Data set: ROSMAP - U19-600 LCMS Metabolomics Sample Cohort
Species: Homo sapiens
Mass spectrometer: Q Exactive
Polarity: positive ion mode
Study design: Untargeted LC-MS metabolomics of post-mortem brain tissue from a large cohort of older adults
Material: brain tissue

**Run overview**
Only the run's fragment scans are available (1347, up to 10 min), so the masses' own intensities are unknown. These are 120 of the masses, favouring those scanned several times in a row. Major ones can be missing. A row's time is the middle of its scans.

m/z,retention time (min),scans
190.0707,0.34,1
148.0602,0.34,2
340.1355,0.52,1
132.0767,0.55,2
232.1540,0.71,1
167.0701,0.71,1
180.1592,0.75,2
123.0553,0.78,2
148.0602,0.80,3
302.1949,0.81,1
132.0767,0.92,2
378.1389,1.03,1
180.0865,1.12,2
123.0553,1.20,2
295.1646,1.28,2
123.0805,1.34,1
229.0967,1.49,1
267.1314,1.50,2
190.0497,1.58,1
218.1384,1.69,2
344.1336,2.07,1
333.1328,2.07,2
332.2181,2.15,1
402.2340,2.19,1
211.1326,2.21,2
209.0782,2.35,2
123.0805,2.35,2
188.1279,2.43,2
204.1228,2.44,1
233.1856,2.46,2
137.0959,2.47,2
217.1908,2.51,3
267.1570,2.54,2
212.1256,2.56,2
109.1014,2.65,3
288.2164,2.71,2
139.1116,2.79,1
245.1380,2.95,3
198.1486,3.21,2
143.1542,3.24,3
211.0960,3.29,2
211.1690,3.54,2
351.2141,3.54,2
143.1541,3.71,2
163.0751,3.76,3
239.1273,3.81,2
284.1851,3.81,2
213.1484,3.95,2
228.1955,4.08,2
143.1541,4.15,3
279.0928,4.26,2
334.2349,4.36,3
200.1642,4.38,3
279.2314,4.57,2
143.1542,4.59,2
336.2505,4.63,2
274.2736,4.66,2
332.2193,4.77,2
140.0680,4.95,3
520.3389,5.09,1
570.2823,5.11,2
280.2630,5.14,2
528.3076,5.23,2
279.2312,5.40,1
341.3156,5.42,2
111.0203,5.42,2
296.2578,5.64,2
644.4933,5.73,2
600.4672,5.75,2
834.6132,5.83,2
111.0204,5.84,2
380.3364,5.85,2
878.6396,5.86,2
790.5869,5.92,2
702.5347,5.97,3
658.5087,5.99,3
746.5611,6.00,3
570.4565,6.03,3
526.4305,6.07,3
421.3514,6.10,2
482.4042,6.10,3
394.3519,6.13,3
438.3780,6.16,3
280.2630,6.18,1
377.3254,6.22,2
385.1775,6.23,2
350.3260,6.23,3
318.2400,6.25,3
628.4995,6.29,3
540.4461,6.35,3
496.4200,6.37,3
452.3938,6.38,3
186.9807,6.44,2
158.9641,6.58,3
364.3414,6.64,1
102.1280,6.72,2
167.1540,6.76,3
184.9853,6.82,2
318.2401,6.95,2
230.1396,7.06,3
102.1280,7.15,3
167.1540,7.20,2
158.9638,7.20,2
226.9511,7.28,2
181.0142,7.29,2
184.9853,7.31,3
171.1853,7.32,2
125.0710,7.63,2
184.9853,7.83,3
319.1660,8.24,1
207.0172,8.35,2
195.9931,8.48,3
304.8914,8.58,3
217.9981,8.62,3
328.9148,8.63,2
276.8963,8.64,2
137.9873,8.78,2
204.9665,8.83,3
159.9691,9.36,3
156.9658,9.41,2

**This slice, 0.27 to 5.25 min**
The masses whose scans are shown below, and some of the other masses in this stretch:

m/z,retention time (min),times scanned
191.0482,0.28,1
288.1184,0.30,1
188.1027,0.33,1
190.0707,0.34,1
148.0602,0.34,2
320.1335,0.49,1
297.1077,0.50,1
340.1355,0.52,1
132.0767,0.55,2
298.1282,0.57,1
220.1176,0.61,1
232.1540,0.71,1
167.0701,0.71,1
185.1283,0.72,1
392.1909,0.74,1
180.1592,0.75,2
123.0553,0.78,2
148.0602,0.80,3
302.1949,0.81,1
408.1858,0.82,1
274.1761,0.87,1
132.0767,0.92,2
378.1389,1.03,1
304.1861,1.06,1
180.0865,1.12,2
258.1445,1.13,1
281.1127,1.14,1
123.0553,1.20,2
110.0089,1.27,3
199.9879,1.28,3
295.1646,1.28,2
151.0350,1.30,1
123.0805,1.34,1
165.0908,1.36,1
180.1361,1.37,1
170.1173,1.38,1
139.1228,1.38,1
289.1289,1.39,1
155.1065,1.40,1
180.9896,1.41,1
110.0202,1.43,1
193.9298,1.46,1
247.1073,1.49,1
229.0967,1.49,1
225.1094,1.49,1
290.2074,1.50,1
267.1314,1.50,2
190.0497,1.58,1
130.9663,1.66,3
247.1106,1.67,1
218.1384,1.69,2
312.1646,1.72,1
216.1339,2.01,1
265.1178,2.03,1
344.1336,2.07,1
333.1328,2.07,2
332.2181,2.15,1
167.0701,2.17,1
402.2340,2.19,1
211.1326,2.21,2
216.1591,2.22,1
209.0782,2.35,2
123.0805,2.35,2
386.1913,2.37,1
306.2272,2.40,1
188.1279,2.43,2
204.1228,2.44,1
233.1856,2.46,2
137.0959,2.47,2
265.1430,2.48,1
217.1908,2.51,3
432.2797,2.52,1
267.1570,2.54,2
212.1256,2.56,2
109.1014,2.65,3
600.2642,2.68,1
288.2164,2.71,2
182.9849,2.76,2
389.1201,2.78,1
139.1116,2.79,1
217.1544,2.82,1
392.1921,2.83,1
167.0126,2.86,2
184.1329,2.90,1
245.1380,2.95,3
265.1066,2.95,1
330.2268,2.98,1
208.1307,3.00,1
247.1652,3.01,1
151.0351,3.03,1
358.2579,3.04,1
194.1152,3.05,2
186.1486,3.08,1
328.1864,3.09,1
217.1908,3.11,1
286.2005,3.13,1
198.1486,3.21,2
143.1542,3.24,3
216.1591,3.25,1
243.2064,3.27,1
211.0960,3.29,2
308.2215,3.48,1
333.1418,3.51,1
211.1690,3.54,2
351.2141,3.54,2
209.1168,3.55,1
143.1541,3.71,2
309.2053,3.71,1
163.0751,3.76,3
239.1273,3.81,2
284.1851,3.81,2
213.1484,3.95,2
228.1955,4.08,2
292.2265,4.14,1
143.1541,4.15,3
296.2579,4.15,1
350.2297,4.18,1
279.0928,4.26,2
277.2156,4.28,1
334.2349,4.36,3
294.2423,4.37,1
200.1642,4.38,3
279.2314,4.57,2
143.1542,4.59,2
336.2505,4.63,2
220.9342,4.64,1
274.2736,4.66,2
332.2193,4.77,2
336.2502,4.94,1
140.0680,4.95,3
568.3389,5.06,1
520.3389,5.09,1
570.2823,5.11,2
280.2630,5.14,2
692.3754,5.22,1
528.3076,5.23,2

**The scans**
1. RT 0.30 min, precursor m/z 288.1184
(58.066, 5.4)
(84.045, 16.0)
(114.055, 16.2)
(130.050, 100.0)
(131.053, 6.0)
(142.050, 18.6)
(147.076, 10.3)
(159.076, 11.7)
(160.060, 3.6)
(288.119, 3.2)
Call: Ion C11H18N3O6+, likely [M+H]+ of C11H17N3O6; structure open.
Ranked candidates for C11H17N3O6 [M+H]+:
- NC(=O)CCC(NC(=O)C1CCC(C(=O)O)N1)C(=O)O (in silico), p=0.06
- NC(=O)CCC(NC(=O)C1CNC(C(=O)O)C1)C(=O)O (in silico), p=0.05
- something else, p=0.89
Fragment ions:
- 288.119 precursor
- 159.076 C6H11N2O3+
- 147.076 C5H11N2O3+
- 142.050 C6H8NO3+
- 130.050 C5H8NO3+
- 114.055 C5H8NO2+
- 84.045 C4H6NO+
- 58.066 C3H8N+

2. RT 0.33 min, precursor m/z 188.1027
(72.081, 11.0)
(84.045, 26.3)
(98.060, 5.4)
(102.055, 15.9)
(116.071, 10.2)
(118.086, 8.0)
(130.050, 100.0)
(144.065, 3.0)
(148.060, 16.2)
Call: Ion C7H14N3O3+, likely [M+H]+ of C7H13N3O3; structure open.
Fragment ions:
- 130.050 C5H8NO3+
- 118.086 C5H12NO2+
- 116.071 C5H10NO2+
- 102.055 C4H8NO2+
- 98.060 C5H8NO+
- 84.045 C4H6NO+
- 72.081 C4H10N+

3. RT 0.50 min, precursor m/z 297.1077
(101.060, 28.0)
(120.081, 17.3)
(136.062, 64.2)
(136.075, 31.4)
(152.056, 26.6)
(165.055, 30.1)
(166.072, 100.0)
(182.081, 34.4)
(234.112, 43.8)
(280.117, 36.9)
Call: Ion C13H17N2O6+, likely [M+H]+ of C13H16N2O6; structure open. Likely class: Carboxylic acids and derivatives.
Ranked candidates for C13H16N2O6 [M+H]+:
- Aspartyltyrosine, NC(CC(=O)O)C(=O)NC(Cc1ccc(O)cc1)C(=O)O, p=0.49
- something else, p=0.51
Fragment ions:
- 182.081 C9H12NO3+
- 166.072 C5H12NO5+
- 165.055 C9H9O3+
- 152.056 C4H10NO5+
- 136.075 C8H10NO+
- 120.081 C8H10N+
- 101.060 C5H9O2+

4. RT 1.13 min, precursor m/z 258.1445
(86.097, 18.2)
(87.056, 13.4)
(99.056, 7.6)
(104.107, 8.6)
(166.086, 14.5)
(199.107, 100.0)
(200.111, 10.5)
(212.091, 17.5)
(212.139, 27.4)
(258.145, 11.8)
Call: Ion C11H20N3O4+, likely [M+H]+ of C11H19N3O4; structure open.
Fragment ions:
- 258.145 precursor
- 212.139 C10H18N3O2+
- 212.091 C10H14NO4+
- 199.107 C9H15N2O3+
- 166.086 C9H12NO2+
- 104.107 C5H14NO+
- 99.056 C4H7N2O+
- 87.056 C3H7N2O+
- 86.097 C5H12N+

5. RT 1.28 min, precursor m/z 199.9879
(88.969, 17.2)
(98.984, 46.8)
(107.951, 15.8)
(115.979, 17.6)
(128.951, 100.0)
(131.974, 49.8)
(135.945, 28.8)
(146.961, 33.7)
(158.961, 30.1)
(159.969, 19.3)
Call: Reads as inorganic or metal-containing ion.

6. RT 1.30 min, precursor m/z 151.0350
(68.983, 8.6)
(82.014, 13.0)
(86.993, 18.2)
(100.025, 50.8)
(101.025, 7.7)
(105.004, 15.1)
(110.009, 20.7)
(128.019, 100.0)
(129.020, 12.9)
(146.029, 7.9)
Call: Reads as magnesium adduct ion (MgC5H7N2O2+).

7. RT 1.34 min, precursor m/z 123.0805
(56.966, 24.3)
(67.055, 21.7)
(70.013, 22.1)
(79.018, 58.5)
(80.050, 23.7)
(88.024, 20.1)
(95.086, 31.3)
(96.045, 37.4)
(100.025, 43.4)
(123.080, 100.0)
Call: Ion C8H11O+, likely [M+H]+ of C8H10O; structure open.

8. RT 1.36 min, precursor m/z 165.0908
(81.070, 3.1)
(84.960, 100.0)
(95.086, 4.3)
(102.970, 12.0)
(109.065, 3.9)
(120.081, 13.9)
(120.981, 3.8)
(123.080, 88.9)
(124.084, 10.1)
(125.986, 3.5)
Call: Neutral losses: C2H2O to 123.080. By mass alone: 123.080 C8H11O+, 120.081 C8H10N+. No confident formula. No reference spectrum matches.

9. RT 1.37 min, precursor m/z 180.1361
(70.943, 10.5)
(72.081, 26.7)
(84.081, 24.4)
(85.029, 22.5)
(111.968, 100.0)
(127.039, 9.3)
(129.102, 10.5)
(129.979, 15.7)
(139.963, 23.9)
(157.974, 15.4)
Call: By mass alone: 84.081 C5H10N+. Often a marker: 84.081 (lysine or pipecolate immonium); isomers are possible. No confident formula. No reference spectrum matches.

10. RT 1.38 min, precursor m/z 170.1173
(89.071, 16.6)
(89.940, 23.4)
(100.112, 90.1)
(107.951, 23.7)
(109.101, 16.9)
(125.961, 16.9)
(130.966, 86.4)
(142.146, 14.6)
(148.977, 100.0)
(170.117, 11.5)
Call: Best ion formula, uncertain: C9H16NO2+. Much of the strong signal is not assigned to this ion.

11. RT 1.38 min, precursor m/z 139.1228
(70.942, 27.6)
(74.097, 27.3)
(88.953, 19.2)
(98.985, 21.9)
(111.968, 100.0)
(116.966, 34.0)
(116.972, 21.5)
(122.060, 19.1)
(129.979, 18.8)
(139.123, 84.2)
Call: Best ion formula, uncertain: C8H15N2+. The call may need more than this one scan. Much of the strong signal is not assigned to this ion.

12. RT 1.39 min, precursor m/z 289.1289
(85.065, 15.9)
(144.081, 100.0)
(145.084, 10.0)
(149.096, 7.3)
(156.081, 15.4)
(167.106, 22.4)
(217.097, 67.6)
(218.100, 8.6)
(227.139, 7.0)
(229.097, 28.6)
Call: Tentative formulas, best first: C14H17N4O3+, score 0.65. The first would be C14H16N4O3 as [M+H]+. If C14H17N4O3+: peaks explained: 229.097 C13H13N2O2+, 217.097 C12H13N2O2+, 167.106 C10H15O2+, 156.081 C11H10N+, 149.096 C10H13O+, 144.081 C10H10N+, 85.065 C5H9O+. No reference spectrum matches.

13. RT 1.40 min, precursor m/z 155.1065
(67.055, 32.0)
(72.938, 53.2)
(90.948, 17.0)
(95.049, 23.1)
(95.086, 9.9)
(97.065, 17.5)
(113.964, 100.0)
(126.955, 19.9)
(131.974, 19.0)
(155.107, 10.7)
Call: The ion is C9H15O2+. A better scan would help confirm this. Much of the strong signal is not assigned to this ion.

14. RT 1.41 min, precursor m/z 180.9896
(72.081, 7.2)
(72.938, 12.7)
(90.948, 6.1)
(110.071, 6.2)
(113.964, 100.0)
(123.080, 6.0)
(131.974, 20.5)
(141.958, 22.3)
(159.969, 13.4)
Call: Reads as inorganic or metal-containing ion.

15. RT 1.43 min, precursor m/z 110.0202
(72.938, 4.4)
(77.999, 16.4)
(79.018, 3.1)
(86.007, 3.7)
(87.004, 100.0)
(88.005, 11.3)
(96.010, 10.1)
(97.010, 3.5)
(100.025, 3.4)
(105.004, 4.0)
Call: Reads as inorganic or metal-containing ion. A better scan would help confirm this.

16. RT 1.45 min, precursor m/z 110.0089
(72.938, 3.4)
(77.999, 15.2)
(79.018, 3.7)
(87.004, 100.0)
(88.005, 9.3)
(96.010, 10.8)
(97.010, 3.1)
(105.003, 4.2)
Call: Reads as magnesium adduct ion (MgC3H4NO2+).

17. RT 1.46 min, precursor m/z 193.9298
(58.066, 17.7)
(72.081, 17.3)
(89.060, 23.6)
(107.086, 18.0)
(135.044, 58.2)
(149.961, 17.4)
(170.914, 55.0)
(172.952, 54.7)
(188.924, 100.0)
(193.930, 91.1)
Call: Reads as inorganic or metal-containing ion.

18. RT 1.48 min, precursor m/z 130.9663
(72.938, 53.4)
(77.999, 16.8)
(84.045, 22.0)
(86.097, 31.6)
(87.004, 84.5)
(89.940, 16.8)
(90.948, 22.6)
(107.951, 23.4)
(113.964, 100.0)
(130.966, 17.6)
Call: Reads as iron adduct ion (FeC2H5NO2+).

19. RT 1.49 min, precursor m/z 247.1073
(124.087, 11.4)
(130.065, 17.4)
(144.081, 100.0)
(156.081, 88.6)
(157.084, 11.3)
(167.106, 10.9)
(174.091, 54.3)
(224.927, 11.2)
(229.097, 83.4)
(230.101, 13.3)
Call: Ion C13H15N2O3+, likely [M+H]+ of C13H14N2O3; structure open.
Ranked candidates for C13H14N2O3 [M+H]+:
- O=C(O)C1Cc2c([nH]c3ccccc23)C(CO)N1, p=0.48
- O=C(O)C1Cc2c([nH]c3ccccc23)CN1CO, p=0.04
- something else, p=0.48
Fragment ions:
- 229.097 C13H13N2O2+
- 174.091 C11H12NO+
- 156.081 C11H10N+
- 144.081 C10H10N+
- 130.065 C9H8N+

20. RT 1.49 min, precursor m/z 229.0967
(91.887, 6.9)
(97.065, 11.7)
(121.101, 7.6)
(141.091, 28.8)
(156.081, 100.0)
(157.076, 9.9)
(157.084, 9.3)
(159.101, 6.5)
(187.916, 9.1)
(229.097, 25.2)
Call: Appears at about the same time as scan 19, and the two masses fit one molecule, C13H14N2O3, as [M+H]+ there and [M+H-H2O]+ here. The ion is then C13H13N2O2+.
Fragment ions:
- 229.097 precursor
- 157.076 C10H9N2+
- 156.081 C11H10N+
- 97.065 C6H9O+

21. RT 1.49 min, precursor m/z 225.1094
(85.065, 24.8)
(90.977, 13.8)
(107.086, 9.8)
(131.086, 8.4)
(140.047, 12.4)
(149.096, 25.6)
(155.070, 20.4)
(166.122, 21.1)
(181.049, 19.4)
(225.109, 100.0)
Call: Ion C10H18NaO4+, likely [M+Na]+ of C10H18O4; structure open. A better scan would help confirm this.
Fragment ions:
- 225.109 precursor
- 155.070 C8H11O3+
- 149.096 C10H13O+
- 131.086 C10H11+
- 107.086 C8H11+
- 85.065 C5H9O+

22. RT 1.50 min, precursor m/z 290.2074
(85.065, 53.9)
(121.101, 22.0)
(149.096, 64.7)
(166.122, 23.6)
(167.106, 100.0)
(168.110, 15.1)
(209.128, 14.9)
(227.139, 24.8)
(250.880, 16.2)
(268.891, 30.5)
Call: By mass alone: 121.101 C9H13+, 85.065 C5H9O+. No confident formula. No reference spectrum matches.

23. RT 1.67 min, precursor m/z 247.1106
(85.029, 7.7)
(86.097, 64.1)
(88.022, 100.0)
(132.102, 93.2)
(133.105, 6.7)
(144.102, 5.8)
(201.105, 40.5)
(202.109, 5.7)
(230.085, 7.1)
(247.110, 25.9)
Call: Ion C10H19N2O3S+, likely [M+H]+ of C10H18N2O3S; structure open.
Ranked candidates for C10H18N2O3S [M+H]+:
- 3-methyl-2-(1,3-thiazolidine-4-carbonylamino)pentanoic acid, CCC(C)C(NC(=O)C1CSCN1)C(=O)O, p=0.14
- 4-methyl-2-(1,3-thiazolidine-4-carbonylamino)pentanoic acid, CC(C)CC(NC(=O)C1CSCN1)C(=O)O, p=0.05
- something else, p=0.81
Fragment ions:
- 247.110 precursor
- 230.085 C10H16NO3S+
- 201.105 C9H17N2OS+
- 144.102 C7H14NO2+
- 132.102 C6H14NO2+
- 88.022 C3H6NS+
- 86.097 C5H12N+
- 85.029 C4H5O2+

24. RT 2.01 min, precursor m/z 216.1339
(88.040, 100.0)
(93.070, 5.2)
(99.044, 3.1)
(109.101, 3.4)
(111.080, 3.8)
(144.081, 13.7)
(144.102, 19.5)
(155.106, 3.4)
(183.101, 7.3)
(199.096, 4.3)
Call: By mass alone: 144.102 C7H14NO2+, 88.040 C3H6NO2+. Tentative formulas, best first: C9H18N3O3+, score 0.50. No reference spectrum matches.

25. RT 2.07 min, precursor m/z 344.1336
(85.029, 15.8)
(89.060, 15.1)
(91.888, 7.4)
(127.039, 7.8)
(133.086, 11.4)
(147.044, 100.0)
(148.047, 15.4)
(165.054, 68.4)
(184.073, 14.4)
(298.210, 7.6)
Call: Ion C15H22NO8+, likely [M+NH4]+ of C15H18O8; structure open.
Fragment ions:
- 165.054 C9H9O3+
- 147.044 C9H7O2+
- 133.086 C6H13O3+
- 127.039 C6H7O3+
- 89.060 C4H9O2+
- 85.029 C4H5O2+

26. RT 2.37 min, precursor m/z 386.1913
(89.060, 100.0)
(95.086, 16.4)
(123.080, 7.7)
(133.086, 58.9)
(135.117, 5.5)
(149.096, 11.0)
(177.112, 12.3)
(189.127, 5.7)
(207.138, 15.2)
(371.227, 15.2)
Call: By mass alone: 149.096 C10H13O+, 135.117 C10H15+, 133.086 C6H13O3+, 123.080 C8H11O+, 95.086 C7H11+, 89.060 C4H9O2+. Often a marker: 133.086 (polyethylene glycol unit), 89.060 (polyethylene glycol unit); isomers are possible. Tentative formulas, best first: C17H28N3O7+, score 0.49. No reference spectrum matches.

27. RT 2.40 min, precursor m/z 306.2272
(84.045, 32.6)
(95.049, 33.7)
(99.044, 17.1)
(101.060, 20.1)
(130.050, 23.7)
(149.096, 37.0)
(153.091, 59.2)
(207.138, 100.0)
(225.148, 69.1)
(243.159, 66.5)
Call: The ion is C15H32NO5+.
Fragment ions:
- 243.159 C13H23O4+
- 225.148 C13H21O3+
- 207.138 C13H19O2+
- 153.091 C9H13O2+
- 149.096 C10H13O+
- 101.060 C5H9O2+
- 99.044 C5H7O2+
- 95.049 C6H7O+

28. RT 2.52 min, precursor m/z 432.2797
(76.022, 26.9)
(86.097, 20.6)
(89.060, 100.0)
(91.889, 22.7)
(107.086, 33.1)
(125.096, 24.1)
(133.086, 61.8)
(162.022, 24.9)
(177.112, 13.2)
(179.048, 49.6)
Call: The ion is C18H42NO10+.
Fragment ions:
- 177.112 C8H17O4+
- 133.086 C6H13O3+
- 125.096 C8H13O+
- 107.086 C8H11+
- 89.060 C4H9O2+

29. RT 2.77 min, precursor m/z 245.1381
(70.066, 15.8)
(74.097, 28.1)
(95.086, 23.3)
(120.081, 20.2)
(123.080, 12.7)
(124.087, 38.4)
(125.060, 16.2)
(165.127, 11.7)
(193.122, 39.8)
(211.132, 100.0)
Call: By mass alone: 165.127 C11H17O+, 125.060 C7H9O2+, 124.087 C6H10N3+, 123.080 C8H11O+, 120.081 C8H10N+, 95.086 C7H11+, 74.097 C4H12N+. Often a marker: 120.081 (phenylalanine immonium); isomers are possible. No confident formula. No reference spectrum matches.

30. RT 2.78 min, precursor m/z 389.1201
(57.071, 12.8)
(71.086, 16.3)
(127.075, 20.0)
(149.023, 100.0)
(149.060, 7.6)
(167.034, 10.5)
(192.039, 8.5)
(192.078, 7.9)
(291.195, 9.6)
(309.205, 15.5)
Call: Ion C18H22NaO8+, likely [M+Na]+ of C18H22O8; structure open. A better scan would help confirm this.
Fragment ions:
- 167.034 C8H7O4+
- 149.060 C9H9O2+
- 149.023 C8H5O3+
- 127.075 C7H11O2+
- 71.086 C5H11+
- 57.071 C4H9+

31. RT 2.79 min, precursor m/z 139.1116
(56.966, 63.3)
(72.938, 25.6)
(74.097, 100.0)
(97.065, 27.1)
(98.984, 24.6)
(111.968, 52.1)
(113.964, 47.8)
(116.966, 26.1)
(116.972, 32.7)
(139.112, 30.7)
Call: Neutral losses: C3H6 to 97.065. By mass alone: 97.065 C6H9O+. No confident formula. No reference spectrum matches.

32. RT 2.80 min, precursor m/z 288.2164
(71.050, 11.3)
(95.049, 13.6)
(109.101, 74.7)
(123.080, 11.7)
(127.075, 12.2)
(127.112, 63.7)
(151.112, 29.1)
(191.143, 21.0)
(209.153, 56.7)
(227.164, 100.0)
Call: Best ion formula, uncertain: C15H30NO4+.
Fragment ions:
- 227.164 C13H23O3+
- 209.153 C13H21O2+
- 191.143 C13H19O+
- 151.112 C10H15O+
- 127.112 C8H15O+
- 127.075 C7H11O2+
- 123.080 C8H11O+
- 109.101 C8H13+
- 95.049 C6H7O+
- 71.050 C4H7O+

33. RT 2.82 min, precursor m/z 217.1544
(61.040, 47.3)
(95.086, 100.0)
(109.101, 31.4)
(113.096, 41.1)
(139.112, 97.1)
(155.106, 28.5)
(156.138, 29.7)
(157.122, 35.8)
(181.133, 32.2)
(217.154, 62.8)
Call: Ion C10H21N2O3+, likely [M+H]+ of C10H20N2O3; structure open.
Fragment ions:
- 217.154 precursor
- 181.133 C10H17N2O+
- 157.122 C9H17O2+
- 156.138 C9H18NO+
- 155.106 C9H15O2+
- 139.112 C9H15O+
- 113.096 C7H13O+
- 109.101 C8H13+
- 95.086 C7H11+

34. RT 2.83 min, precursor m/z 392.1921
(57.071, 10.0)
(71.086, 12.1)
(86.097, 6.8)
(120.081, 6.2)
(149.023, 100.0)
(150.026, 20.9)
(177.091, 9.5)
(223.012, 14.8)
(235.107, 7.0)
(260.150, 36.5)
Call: Neutral losses: C5H8O4 to 260.150. By mass alone: 149.023 C8H5O3+, 120.081 C8H10N+, 86.097 C5H12N+. Often a marker: 149.023 (phthalate); isomers are possible. No confident formula. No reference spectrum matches.

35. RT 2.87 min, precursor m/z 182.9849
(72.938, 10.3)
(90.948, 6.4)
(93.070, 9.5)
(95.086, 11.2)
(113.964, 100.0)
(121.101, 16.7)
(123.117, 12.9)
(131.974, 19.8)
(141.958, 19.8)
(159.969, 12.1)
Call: Reads as inorganic or metal-containing ion.

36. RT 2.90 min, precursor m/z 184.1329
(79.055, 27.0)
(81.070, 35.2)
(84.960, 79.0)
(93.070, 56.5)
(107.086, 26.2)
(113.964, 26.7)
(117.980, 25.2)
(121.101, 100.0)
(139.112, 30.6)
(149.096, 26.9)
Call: Ion C10H18NO2+, likely [M+NH4]+ of C10H14O2; structure open.
Fragment ions:
- 149.096 C10H13O+
- 139.112 C9H15O+
- 121.101 C9H13+
- 107.086 C8H11+
- 93.070 C7H9+
- 81.070 C6H9+
- 79.055 C6H7+

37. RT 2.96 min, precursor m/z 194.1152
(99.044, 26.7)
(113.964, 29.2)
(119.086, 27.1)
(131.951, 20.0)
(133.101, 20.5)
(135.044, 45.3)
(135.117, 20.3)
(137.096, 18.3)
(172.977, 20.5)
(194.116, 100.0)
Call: By mass alone: 99.044 C5H7O2+. No confident formula. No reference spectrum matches.

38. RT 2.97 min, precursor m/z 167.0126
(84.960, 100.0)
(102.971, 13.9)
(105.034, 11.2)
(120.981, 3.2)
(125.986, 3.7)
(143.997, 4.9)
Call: Reads as inorganic or metal-containing ion.

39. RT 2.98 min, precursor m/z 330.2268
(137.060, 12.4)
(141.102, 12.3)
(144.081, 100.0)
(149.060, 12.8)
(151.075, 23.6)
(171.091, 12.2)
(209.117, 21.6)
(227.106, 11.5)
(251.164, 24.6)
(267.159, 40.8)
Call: Best ion formula, uncertain: C17H32NO5+. A better scan would help confirm this.
Fragment ions:
- 267.159 C15H23O4+
- 251.164 C15H23O3+
- 151.075 C9H11O2+
- 149.060 C9H9O2+
- 137.060 C8H9O2+

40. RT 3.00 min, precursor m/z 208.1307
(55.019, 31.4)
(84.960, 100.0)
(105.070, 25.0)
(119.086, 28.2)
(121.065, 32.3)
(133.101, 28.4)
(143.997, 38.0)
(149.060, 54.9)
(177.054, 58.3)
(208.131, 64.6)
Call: The ion is C10H19NNaO2+. Another ion of the same compound would help confirm this.

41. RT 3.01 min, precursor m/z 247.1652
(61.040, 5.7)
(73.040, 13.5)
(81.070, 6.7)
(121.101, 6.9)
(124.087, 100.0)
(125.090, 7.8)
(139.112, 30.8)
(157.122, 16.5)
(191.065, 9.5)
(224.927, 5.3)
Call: Best ion formula, uncertain: C12H19N6+. A better scan would help confirm this.
Fragment ions:
- 124.087 C6H10N3+
- 81.070 C6H9+

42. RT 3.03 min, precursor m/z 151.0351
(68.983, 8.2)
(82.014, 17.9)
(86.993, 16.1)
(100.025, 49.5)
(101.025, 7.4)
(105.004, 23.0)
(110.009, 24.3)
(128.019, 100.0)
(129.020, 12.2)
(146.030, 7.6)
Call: Reads as magnesium adduct ion (MgC5H7N2O2+).

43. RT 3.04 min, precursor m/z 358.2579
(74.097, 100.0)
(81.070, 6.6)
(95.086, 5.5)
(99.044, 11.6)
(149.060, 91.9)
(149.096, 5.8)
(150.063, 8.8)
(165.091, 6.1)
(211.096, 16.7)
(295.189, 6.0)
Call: Best ion formula, uncertain: C19H36NO5+. A better scan would help confirm this.
Fragment ions:
- 165.091 C10H13O2+
- 149.096 C10H13O+
- 149.060 C9H9O2+
- 99.044 C5H7O2+
- 95.086 C7H11+
- 81.070 C6H9+
- 74.097 C4H12N+

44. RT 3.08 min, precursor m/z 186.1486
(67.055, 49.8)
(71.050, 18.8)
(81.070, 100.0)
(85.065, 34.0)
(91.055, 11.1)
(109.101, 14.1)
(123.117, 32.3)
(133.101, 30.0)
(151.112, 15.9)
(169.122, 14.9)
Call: Ion C10H20NO2+, likely [M+NH4]+ of C10H16O2; structure open.
Fragment ions:
- 169.122 C10H17O2+
- 151.112 C10H15O+
- 133.101 C10H13+
- 123.117 C9H15+
- 109.101 C8H13+
- 91.055 C7H7+
- 85.065 C5H9O+
- 81.070 C6H9+
- 71.050 C4H7O+
- 67.055 C5H7+

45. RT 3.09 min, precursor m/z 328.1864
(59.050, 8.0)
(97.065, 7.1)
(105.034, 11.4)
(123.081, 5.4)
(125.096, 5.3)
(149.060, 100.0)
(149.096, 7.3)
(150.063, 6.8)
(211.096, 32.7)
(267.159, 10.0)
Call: By mass alone: 149.096 C10H13O+, 125.096 C8H13O+, 123.081 C8H11O+, 97.065 C6H9O+. No confident formula. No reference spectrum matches.

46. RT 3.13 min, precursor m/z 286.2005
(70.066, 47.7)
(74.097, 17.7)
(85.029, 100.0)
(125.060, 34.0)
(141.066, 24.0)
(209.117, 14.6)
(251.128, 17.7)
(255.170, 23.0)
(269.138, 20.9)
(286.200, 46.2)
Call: [M+H]+ of CAR 8:1, C15H27NO4 (rule-based lipid annotation).
Fragment ions:
- 286.200 precursor
- 209.117 C12H17O3+
- 125.060 C7H9O2+
- 85.029 C4H5O2+
- 74.097 C4H12N+
- 70.066 C4H8N+

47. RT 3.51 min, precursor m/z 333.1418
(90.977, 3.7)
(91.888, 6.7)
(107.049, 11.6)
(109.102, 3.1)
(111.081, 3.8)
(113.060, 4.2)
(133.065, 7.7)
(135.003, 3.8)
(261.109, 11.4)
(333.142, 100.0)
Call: By mass alone: 133.065 C9H9O+, 113.060 C6H9O2+, 111.081 C7H11O+, 109.102 C8H13+, 107.049 C7H7O+. No confident formula. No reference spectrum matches.

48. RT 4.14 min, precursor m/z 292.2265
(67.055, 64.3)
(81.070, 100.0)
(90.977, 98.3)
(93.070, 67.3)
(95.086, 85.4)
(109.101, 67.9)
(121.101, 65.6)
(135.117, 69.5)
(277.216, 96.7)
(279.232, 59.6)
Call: The ion is C18H30NO2+. Another ion of the same compound would help confirm this.
Fragment ions:
- 135.117 C10H15+
- 121.101 C9H13+
- 109.101 C8H13+
- 95.086 C7H11+
- 93.070 C7H9+
- 81.070 C6H9+
- 67.055 C5H7+

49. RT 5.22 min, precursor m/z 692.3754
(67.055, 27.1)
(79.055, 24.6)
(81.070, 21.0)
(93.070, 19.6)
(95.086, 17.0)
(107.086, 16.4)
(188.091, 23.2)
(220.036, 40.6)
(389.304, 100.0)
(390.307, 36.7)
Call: By mass alone: 107.086 C8H11+, 95.086 C7H11+, 93.070 C7H9+, 81.070 C6H9+, 79.055 C6H7+. No confident formula. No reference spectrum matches.

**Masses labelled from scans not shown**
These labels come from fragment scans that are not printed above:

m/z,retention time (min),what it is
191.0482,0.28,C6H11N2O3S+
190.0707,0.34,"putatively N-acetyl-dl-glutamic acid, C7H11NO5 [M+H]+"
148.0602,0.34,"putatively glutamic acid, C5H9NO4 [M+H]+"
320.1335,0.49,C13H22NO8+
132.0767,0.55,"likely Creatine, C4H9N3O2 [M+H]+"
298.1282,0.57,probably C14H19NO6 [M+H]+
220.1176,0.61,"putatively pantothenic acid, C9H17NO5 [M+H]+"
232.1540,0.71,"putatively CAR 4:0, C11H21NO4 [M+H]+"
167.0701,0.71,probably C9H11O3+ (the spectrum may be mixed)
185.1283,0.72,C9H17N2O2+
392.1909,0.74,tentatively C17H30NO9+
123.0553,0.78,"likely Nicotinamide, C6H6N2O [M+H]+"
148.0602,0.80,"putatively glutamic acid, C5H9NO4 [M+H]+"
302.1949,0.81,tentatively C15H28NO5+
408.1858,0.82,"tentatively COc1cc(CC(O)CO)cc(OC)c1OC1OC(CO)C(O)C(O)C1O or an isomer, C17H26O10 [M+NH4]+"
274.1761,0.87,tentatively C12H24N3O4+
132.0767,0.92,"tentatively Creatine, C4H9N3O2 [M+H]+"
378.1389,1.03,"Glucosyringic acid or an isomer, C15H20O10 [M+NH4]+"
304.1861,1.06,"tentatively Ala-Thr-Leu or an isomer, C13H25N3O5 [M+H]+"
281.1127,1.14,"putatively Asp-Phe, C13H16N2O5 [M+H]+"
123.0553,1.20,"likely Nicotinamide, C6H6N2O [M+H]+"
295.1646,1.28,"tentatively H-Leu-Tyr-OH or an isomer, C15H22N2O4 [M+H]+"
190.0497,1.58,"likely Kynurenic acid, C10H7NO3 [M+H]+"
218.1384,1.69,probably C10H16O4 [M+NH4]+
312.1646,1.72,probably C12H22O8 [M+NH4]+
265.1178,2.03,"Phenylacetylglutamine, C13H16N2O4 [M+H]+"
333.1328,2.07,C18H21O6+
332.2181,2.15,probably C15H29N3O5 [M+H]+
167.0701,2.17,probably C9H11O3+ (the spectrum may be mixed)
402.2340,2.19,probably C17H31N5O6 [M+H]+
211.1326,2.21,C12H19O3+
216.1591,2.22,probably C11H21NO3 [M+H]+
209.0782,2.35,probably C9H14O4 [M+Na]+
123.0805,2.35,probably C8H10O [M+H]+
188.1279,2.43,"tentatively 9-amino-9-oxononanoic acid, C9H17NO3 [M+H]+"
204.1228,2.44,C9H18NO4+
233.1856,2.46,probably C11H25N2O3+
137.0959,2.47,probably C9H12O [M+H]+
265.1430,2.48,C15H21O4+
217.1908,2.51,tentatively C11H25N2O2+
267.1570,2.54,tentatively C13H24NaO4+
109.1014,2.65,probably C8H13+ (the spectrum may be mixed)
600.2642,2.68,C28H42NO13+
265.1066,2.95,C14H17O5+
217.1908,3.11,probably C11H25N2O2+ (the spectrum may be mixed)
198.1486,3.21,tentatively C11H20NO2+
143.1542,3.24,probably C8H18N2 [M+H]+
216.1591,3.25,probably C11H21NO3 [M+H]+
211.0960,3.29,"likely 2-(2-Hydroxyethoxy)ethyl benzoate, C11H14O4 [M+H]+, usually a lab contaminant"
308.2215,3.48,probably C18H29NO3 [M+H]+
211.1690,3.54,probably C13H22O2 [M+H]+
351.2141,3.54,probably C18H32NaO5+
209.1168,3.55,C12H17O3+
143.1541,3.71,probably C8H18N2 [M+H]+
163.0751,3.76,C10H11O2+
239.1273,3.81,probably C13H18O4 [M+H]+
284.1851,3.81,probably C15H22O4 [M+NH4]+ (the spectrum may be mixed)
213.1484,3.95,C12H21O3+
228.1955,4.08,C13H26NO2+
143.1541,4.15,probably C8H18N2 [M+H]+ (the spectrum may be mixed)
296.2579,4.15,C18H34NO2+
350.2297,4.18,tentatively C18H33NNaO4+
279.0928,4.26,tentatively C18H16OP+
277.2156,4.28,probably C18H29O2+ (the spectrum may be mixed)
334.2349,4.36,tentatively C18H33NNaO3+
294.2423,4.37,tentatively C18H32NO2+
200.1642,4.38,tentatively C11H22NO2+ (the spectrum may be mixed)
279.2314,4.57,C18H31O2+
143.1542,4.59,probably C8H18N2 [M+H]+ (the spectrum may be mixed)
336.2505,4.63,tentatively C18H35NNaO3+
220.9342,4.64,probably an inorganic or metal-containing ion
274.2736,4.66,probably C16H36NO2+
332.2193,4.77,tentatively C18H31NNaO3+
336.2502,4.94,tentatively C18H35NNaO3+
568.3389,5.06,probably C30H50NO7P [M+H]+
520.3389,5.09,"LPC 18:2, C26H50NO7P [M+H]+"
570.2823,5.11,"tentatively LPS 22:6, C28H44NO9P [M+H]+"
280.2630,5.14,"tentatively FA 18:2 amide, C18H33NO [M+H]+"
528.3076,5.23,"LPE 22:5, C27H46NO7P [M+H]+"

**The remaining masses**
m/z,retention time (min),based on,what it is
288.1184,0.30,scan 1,probably C11H17N3O6 [M+H]+
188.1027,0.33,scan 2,probably C7H13N3O3 [M+H]+
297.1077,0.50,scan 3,probably C13H16N2O6 [M+H]+
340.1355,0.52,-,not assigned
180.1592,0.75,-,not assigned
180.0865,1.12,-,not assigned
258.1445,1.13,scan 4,probably C11H19N3O4 [M+H]+
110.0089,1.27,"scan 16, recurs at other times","probably a magnesium adduct ion (perhaps background, or a peak's tail)"
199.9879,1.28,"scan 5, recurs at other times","probably an inorganic or metal-containing ion (perhaps background, or a peak's tail)"
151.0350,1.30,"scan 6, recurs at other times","probably a magnesium adduct ion (perhaps background, or a peak's tail)"
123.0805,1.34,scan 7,probably C8H10O [M+H]+
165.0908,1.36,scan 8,not assigned
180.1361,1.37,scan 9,not assigned
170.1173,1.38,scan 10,tentatively C9H16NO2+ (the spectrum may be mixed)
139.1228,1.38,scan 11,tentatively C8H15N2+ (the spectrum may be mixed)
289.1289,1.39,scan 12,not assigned
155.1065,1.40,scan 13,probably C9H15O2+ (the spectrum may be mixed)
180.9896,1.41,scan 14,probably an inorganic or metal-containing ion
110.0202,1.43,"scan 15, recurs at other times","probably an inorganic or metal-containing ion (perhaps background, or a peak's tail)"
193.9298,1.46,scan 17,probably an inorganic or metal-containing ion
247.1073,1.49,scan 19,probably C13H14N2O3 [M+H]+
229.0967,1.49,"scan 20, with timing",probably [M+H-H2O]+ of the molecule that gives 247.1073 (C13H14N2O3)
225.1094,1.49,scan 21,probably C10H18O4 [M+Na]+
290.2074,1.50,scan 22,not assigned
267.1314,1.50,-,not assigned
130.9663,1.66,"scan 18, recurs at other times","probably an iron adduct ion (perhaps background, or a peak's tail)"
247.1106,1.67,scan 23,probably C10H18N2O3S [M+H]+
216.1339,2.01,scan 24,not assigned
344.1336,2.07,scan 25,probably C15H18O8 [M+NH4]+
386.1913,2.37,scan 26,not assigned
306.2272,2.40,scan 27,C15H32NO5+
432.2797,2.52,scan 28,C18H42NO10+
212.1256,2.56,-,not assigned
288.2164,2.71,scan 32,tentatively C15H30NO4+
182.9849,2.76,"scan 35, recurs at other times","probably an inorganic or metal-containing ion (perhaps background, or a peak's tail)"
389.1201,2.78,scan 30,probably C18H22O8 [M+Na]+
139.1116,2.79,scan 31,not assigned
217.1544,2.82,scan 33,probably C10H20N2O3 [M+H]+
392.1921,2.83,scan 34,not assigned
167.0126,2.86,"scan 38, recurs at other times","probably an inorganic or metal-containing ion (perhaps background, or a peak's tail)"
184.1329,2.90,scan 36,probably C10H14O2 [M+NH4]+
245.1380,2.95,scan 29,not assigned
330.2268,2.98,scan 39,tentatively C17H32NO5+
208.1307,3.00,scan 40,probably C10H19NNaO2+
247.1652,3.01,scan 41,tentatively C12H19N6+
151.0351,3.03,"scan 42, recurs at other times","probably a magnesium adduct ion (perhaps background, or a peak's tail)"
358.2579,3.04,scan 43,tentatively C19H36NO5+
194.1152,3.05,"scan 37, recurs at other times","not assigned (perhaps background, or a peak's tail)"
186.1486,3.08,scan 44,probably C10H16O2 [M+NH4]+
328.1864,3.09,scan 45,not assigned
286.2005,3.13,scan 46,"CAR 8:1, C15H27NO4 [M+H]+"
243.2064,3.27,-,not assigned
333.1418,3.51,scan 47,not assigned
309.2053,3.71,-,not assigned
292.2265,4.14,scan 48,probably C18H30NO2+
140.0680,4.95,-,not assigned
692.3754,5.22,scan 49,not assigned

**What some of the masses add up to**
- At 1.49 min, 2 masses probably come from one molecule, C13H14N2O3: 247.1073 [M+H]+ and 229.0967 [M+H-H2O]+.